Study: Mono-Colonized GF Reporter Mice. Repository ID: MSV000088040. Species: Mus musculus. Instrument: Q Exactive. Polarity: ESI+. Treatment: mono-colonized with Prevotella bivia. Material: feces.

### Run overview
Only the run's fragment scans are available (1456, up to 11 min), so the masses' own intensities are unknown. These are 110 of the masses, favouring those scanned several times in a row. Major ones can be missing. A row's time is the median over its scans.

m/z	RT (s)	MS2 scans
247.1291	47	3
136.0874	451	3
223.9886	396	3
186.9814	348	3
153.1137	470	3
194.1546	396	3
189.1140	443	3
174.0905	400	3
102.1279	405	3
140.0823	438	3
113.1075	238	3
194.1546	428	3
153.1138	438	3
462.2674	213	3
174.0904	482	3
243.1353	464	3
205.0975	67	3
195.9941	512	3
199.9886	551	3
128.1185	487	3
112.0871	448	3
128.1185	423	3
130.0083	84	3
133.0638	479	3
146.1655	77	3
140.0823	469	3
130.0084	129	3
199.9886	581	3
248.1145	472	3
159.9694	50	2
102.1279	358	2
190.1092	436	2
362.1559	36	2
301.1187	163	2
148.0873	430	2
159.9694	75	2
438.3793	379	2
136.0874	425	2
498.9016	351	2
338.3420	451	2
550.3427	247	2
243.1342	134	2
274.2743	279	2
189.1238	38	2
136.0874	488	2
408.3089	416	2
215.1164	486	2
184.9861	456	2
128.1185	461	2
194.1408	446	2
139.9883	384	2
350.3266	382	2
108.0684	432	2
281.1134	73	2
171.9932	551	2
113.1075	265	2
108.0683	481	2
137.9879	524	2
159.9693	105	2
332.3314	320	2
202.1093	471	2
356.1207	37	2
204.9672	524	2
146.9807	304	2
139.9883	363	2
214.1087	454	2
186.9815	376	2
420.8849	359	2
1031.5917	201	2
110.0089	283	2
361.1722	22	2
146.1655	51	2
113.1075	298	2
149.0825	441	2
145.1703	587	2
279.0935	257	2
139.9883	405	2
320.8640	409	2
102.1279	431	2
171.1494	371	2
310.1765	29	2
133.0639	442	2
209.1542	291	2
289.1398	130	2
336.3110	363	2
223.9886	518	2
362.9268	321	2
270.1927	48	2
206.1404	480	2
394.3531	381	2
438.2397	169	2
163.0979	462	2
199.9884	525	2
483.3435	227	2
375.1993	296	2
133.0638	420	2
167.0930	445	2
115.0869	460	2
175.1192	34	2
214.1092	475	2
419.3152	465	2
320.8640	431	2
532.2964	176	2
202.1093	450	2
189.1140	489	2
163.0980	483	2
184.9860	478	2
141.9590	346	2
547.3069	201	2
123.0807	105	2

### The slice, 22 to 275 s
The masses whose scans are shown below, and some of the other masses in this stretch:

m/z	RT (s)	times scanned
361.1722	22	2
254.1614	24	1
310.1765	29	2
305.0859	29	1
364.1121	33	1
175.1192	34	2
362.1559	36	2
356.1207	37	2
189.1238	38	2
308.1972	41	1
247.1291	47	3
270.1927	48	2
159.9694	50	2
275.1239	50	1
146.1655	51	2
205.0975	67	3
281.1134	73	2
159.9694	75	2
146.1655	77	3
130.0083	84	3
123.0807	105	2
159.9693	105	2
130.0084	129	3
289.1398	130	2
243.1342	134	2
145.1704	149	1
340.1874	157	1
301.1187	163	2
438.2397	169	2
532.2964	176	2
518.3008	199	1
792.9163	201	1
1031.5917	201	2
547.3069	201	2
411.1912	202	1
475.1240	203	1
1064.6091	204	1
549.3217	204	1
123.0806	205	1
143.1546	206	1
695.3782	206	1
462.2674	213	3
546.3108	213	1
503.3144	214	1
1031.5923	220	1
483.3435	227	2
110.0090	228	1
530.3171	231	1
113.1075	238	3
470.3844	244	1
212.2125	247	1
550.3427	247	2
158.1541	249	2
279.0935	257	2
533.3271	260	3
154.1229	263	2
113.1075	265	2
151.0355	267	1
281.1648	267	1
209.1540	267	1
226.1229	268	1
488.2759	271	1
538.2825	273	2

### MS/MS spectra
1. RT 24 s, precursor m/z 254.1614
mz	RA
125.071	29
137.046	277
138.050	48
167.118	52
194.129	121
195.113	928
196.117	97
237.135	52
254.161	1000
Composition C11H20N5O2+; not identified further. Class: Carboxylic acids and derivatives.
Annotated peaks:
- m/z 137.046 C5H5N4O+
- m/z 167.118 C9H15N2O+
- m/z 194.129 C10H16N3O+
- m/z 195.113 C10H15N2O2+
- m/z 237.135 C11H17N4O2+
- m/z 254.161 C11H20N5O2+ (precursor)

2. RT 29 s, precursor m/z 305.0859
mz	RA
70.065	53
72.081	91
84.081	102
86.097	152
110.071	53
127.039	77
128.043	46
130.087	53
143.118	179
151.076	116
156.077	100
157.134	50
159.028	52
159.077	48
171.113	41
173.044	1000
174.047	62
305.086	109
C11H14N4NaO5+; most likely C11H14N4O5 as [M+Na]+. No structure assigned.
Annotated peaks:
- m/z 70.065 C4H8N+
- m/z 72.081 C4H10N+
- m/z 84.081 C5H10N+
- m/z 86.097 C5H12N+
- m/z 110.071 C5H8N3+
- m/z 127.039 C6H7O3+
- m/z 130.087 C6H12NO2+
- m/z 151.076 C9H11O2+
- m/z 156.077 C6H10N3O2+
- m/z 159.028 C5H4N4NaO+
- m/z 159.077 C6H11N2O3+
- m/z 173.044 C6H6N4NaO+
- m/z 305.086 C11H14N4NaO5+ (precursor)
Candidates for C11H14N4O5 [M+Na]+, with the chance of each:
- 1-Methylinosine, Cn1cnc2c(ncn2C2OC(CO)C(O)C2O)c1=O: 8%
- 6-O-methylinosine, COc1ncnc2c1ncn2C1OC(CO)C(O)C1O: 6%
- not listed: 86%

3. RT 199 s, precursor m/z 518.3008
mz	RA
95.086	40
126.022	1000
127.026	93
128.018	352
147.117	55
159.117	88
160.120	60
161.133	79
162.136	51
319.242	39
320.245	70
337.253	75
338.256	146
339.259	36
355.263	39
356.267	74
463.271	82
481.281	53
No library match. Formula: undetermined. Small ions: 161.133 C12H17+, 159.117 C12H15+, 147.117 C11H15+.

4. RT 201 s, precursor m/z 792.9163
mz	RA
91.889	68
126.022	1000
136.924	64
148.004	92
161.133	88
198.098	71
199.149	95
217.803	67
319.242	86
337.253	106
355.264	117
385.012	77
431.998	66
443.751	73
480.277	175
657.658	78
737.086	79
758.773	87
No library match. Formula: undetermined. Small ions: 161.133 C12H17+.

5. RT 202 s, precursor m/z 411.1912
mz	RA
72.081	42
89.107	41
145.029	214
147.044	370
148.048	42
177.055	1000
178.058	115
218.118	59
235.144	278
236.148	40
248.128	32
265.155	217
Likely COc1cc(C=CC(=O)NCCCCNC(=O)C=Cc2ccc(O)cc2)ccc1O (C23H26N2O5, [M+H]+). Class: Cinnamic acids and derivatives.
Annotated peaks:
- m/z 72.081 C4H10N+
- m/z 89.107 C4H13N2+
- m/z 145.029 C9H5O2+
- m/z 147.044 C9H7O2+ coumaroyl acylium
- m/z 177.055 C10H9O3+ feruloyl acylium
- m/z 218.118 C13H16NO2+ (piece *CCCCNC(=O)C=Cc1ccc(O)cc1)
- m/z 235.144 C13H19N2O2+ (piece *NCCCCNC(=O)C=Cc1ccc(O)cc1)
- m/z 265.155 C14H21N2O3+
Candidates for C23H26N2O5 [M+H]+, with the chance of each:
- COc1cc(C=CC(=O)NCCCCNC(=O)C=Cc2ccc(O)cc2)ccc1O: 72%
- Coumaroyl feruloylputrescine, COc1cc(C=CC(=O)N(CCCCN)C(=O)C=Cc2ccc(O)cc2)ccc1O: 4%
- not listed: 24%

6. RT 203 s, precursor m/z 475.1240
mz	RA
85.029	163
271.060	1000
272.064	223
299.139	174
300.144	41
Tentatively Apigenin 7-O-(6''-O-acetylglucoside), CC(=O)OCC1OC(Oc2cc(O)c3c(=O)cc(-c4ccc(O)cc4)oc3c2)C(O)C(O)C1O or a related isomer (C23H22O11, [M+H]+).
Annotated peaks:
- m/z 85.029 C4H5O2+
- m/z 271.060 C15H11O5+

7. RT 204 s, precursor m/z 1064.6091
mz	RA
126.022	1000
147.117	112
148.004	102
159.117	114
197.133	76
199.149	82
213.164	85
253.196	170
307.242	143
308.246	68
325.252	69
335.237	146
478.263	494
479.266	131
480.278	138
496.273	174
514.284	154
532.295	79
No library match. Formula: undetermined. Small ions: 159.117 C12H15+, 147.117 C11H15+.

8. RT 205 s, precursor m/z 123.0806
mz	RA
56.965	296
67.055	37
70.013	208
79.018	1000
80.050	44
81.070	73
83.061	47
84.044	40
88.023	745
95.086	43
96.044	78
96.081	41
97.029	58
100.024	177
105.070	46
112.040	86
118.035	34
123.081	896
Composition C8H11O+; not identified further. May be an in-source fragment.

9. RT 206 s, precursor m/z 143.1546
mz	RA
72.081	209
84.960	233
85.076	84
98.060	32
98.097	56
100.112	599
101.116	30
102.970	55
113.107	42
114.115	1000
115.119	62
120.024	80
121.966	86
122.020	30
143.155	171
C8H19N2+; most likely C8H18N2 as [M+H]+. No structure assigned.
Annotated peaks:
- m/z 72.081 C4H10N+
- m/z 85.076 C4H9N2+
- m/z 98.097 C6H12N+
- m/z 100.112 C6H14N+
- m/z 113.107 C6H13N2+
- m/z 143.155 C8H19N2+ (precursor)

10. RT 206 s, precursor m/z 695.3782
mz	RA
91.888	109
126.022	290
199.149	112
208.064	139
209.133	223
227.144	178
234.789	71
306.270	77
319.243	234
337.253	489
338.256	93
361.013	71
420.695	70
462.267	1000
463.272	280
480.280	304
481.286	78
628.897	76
Composition C32H59N2O12S+; not identified further.
Annotated peaks:
- m/z 126.022 C2H8NO3S+
- m/z 199.149 C15H19+
- m/z 208.064 C7H14NO4S+
- m/z 209.133 C16H17+
- m/z 227.144 C16H19O+
- m/z 480.280 C22H42NO10+

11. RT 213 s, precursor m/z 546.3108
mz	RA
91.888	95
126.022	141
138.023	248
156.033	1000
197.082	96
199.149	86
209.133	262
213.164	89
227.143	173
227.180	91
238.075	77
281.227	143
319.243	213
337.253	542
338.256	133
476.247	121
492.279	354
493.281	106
C27H48NO8S+; most likely C27H47NO8S as [M+H]+. No structure assigned. Class: Steroids and steroid derivatives.
Annotated peaks:
- m/z 126.022 C2H8NO3S+
- m/z 138.023 C3H8NO3S+
- m/z 156.033 C3H10NO4S+
- m/z 197.082 C10H13O4+
- m/z 199.149 C15H19+
- m/z 209.133 C16H17+
- m/z 213.164 C16H21+
- m/z 227.143 C16H19O+
- m/z 227.180 C17H23+
- m/z 238.075 C8H16NO5S+
- m/z 281.227 C21H29+
- m/z 319.243 C24H31+
- m/z 337.253 C24H33O+
- m/z 476.247 C26H38NO5S+
- m/z 492.279 C27H42NO5S+
Candidates for C27H47NO8S [M+H]+, with the chance of each:
- CC(CCC(=O)NC(CO)CS(=O)(=O)O)C1CCC2C3C(O)CC4CC(O)CCC4(C)C3CC(O)C12C: 45%
- CC(CCC(=O)NCC(O)CS(=O)(=O)O)C1CCC2C3C(O)CC4CC(O)CCC4(C)C3CC(O)C12C (in silico): 7%
- not listed: 48%

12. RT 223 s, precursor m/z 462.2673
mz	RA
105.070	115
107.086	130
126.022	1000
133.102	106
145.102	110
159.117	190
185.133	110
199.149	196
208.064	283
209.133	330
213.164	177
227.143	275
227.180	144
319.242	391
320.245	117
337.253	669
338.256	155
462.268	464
Level 3: related to the [M+H-2H2O]+ ion of Taurodeoxycholic acid, CC(CCC(=O)NCCS(=O)(=O)O)C1CCC2C3CCC4CC(O)CCC4(C)C3CC(O)C12C, with -H2 (-2.0157 Da). Ion formula C26H40NO4S+. Treat the relationship as a lead only.
Annotated peaks:
- m/z 105.070 C8H9+
- m/z 107.086 C8H11+
- m/z 126.022 C2H8NO3S+
- m/z 133.102 C10H13+
- m/z 145.102 C11H13+
- m/z 159.117 C12H15+
- m/z 185.133 C14H17+
- m/z 199.149 C15H19+
- m/z 208.064 C7H14NO4S+
- m/z 209.133 C16H17+
- m/z 213.164 C16H21+
- m/z 227.143 C16H19O+
- m/z 227.180 C17H23+
- m/z 319.242 C24H31+
- m/z 337.253 C24H33O+
- m/z 462.268 C26H40NO4S+ (precursor)

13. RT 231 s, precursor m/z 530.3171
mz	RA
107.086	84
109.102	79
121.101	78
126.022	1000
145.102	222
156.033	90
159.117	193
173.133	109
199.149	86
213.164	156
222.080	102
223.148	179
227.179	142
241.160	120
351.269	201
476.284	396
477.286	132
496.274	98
C27H48NO7S+; most likely C27H47NO7S as [M+H]+. No structure assigned. Class: Steroids and steroid derivatives.
Annotated peaks:
- m/z 107.086 C8H11+
- m/z 109.102 C8H13+
- m/z 121.101 C9H13+
- m/z 126.022 C2H8NO3S+
- m/z 145.102 C11H13+
- m/z 156.033 C3H10NO4S+
- m/z 159.117 C12H15+
- m/z 173.133 C13H17+
- m/z 199.149 C15H19+
- m/z 213.164 C16H21+
- m/z 222.080 C8H16NO4S+
- m/z 223.148 C17H19+
- m/z 227.179 C17H23+
- m/z 241.160 C17H21O+
- m/z 351.269 C25H35O+
- m/z 476.284 C27H42NO4S+
- m/z 496.274 C26H42NO6S+
Candidates for C27H47NO7S [M+H]+, with the chance of each:
- CC(CCCC(=O)NCCS(=O)(=O)O)C1CCC2C3C(O)CC4CC(O)CCC4(C)C3CC(O)C12C (in silico): 15%
- CCC12C(O)CC3C(C(O)CC4CC(O)CCC43C)C1CCC2C(C)CCC(=O)NCCS(=O)(=O)O: 3%
- not listed: 82%

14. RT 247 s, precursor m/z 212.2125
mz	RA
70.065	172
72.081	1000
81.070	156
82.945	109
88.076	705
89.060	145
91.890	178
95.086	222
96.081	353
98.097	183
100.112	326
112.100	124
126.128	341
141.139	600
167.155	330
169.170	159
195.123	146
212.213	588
Composition C12H26N3+; not identified further. Another ion of the same compound would help confirm this.
Annotated peaks:
- m/z 70.065 C4H8N+
- m/z 72.081 C4H10N+
- m/z 81.070 C6H9+
- m/z 95.086 C7H11+
- m/z 96.081 C6H10N+
- m/z 98.097 C6H12N+
- m/z 100.112 C6H14N+
- m/z 126.128 C8H16N+
- m/z 141.139 C8H17N2+
- m/z 167.155 C10H19N2+
- m/z 169.170 C10H21N2+
- m/z 212.213 C12H26N3+ (precursor)

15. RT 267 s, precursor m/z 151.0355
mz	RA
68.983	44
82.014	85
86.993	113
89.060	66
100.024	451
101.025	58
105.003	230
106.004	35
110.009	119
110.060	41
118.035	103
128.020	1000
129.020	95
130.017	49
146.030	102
Reads as magnesium adduct ion (MgC5H7N2O2+).

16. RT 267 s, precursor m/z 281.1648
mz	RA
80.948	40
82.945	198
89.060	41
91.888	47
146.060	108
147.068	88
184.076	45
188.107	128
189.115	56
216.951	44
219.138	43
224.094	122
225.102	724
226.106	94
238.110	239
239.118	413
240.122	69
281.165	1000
Best ion formula, uncertain: C18H21N2O+.
Annotated peaks:
- m/z 146.060 C9H8NO+
- m/z 147.068 C9H9NO+•
- m/z 184.076 C12H10NO+
- m/z 188.107 C12H14NO+
- m/z 224.094 C14H12N2O+•
- m/z 225.102 C14H13N2O+
- m/z 238.110 C15H14N2O+•
- m/z 239.118 C15H15N2O+
- m/z 281.165 C18H21N2O+ (precursor)

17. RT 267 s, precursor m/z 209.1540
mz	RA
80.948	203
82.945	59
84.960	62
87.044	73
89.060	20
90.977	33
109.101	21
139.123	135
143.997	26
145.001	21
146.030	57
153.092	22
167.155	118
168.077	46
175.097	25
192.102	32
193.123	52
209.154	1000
Composition C13H21O2+; not identified further. A better scan would help confirm this.

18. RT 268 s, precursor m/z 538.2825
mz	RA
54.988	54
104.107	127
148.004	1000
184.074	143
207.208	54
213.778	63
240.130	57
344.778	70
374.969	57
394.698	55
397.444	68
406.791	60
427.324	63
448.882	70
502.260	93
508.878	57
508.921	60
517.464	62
C26H45NNaO7S+; most likely C26H45NO7S as [M+Na]+. No structure assigned. Class: Steroids and steroid derivatives.
Annotated peaks:
- m/z 104.107 C5H14NO+

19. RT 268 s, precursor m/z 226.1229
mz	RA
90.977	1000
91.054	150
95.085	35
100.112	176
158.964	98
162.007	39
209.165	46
Best ion formula, uncertain: C15H16NO+. Much of the strong signal is not assigned to this ion.

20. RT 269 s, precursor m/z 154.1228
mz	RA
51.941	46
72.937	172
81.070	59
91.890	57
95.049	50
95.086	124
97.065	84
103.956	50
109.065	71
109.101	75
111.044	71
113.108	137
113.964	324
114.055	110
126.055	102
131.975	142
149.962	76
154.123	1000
Best ion formula, uncertain: C9H16NO+. A better scan would help confirm this.

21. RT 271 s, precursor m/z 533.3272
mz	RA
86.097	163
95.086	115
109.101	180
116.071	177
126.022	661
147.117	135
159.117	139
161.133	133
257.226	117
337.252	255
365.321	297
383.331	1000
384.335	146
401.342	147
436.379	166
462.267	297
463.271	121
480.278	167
Best ion formula, uncertain: C26H49N2O7S+. Class: Steroids and steroid derivatives.
Annotated peaks:
- m/z 86.097 C5H12N+
- m/z 95.086 C7H11+
- m/z 109.101 C8H13+
- m/z 116.071 C5H10NO2+
- m/z 126.022 C2H8NO3S+
- m/z 147.117 C11H15+
- m/z 159.117 C12H15+
- m/z 161.133 C12H17+
- m/z 257.226 C19H29+
- m/z 462.267 C26H40NO4S+
- m/z 480.278 C26H42NO5S+

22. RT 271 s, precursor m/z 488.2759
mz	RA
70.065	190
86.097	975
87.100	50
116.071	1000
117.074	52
Best ion formula, uncertain: C26H38N3O6+. Class: Carboxylic acids and derivatives.
Annotated peaks:
- m/z 70.065 C4H8N+
- m/z 86.097 C5H12N+
- m/z 116.071 C5H10NO2+

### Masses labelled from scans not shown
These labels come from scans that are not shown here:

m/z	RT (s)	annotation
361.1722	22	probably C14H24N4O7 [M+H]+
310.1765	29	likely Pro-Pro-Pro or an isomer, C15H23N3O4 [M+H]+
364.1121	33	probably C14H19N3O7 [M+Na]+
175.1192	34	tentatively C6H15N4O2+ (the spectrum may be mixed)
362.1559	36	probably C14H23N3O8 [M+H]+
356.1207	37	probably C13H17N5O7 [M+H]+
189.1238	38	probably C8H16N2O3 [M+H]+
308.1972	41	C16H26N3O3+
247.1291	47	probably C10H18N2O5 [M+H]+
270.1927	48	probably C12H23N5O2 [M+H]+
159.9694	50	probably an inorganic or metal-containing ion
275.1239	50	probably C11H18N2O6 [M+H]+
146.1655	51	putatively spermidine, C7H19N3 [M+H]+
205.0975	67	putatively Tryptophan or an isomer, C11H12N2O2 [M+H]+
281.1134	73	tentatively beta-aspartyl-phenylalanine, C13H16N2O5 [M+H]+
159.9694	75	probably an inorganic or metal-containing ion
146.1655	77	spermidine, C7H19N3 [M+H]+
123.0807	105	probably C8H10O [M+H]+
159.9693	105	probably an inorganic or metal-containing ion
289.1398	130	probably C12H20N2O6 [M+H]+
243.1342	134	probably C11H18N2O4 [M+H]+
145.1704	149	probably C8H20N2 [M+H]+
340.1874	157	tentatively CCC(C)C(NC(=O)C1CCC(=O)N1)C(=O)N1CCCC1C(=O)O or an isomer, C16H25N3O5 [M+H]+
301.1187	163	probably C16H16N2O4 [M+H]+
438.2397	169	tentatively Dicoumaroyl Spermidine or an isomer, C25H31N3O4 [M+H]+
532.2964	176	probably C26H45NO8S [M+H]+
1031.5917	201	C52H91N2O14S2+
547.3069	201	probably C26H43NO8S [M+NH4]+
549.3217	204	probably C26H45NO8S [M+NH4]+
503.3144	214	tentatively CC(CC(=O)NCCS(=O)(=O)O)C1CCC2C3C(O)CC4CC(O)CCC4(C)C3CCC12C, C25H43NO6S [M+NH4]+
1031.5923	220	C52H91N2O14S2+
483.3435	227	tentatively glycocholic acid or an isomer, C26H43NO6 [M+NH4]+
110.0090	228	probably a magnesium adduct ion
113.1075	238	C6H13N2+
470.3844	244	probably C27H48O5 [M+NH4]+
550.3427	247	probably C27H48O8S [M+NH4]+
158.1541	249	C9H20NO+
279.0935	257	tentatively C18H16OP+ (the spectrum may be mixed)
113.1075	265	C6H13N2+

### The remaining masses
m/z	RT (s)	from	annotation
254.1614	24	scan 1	C11H20N5O2+
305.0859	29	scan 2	probably C11H14N4O5 [M+Na]+
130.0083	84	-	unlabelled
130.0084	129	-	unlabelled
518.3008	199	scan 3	unlabelled
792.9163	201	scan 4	unlabelled
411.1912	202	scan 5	likely COc1cc(C=CC(=O)NCCCCNC(=O)C=Cc2ccc(O)cc2)ccc1O, C23H26N2O5 [M+H]+
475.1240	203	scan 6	tentatively Apigenin 7-O-(6''-O-acetylglucoside) or an isomer, C23H22O11 [M+H]+
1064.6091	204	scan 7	unlabelled
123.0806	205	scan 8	probably C8H11O+
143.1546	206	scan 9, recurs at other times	probably C8H18N2 [M+H]+ (perhaps background, or a peak's tail)
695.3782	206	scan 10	C32H59N2O12S+
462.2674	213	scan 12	C26H40NO4S+
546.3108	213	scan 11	probably C27H47NO8S [M+H]+
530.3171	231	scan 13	probably C27H47NO7S [M+H]+
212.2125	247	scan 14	probably C12H26N3+
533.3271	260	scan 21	tentatively C26H49N2O7S+
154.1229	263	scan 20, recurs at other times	tentatively C9H16NO+ (perhaps background, or a peak's tail)
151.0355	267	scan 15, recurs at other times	probably a magnesium adduct ion (perhaps background, or a peak's tail)
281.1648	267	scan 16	tentatively C18H21N2O+
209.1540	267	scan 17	probably C13H21O2+
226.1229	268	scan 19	tentatively C15H16NO+ (the spectrum may be mixed)
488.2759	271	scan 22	tentatively C26H38N3O6+
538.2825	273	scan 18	probably C26H45NO7S [M+Na]+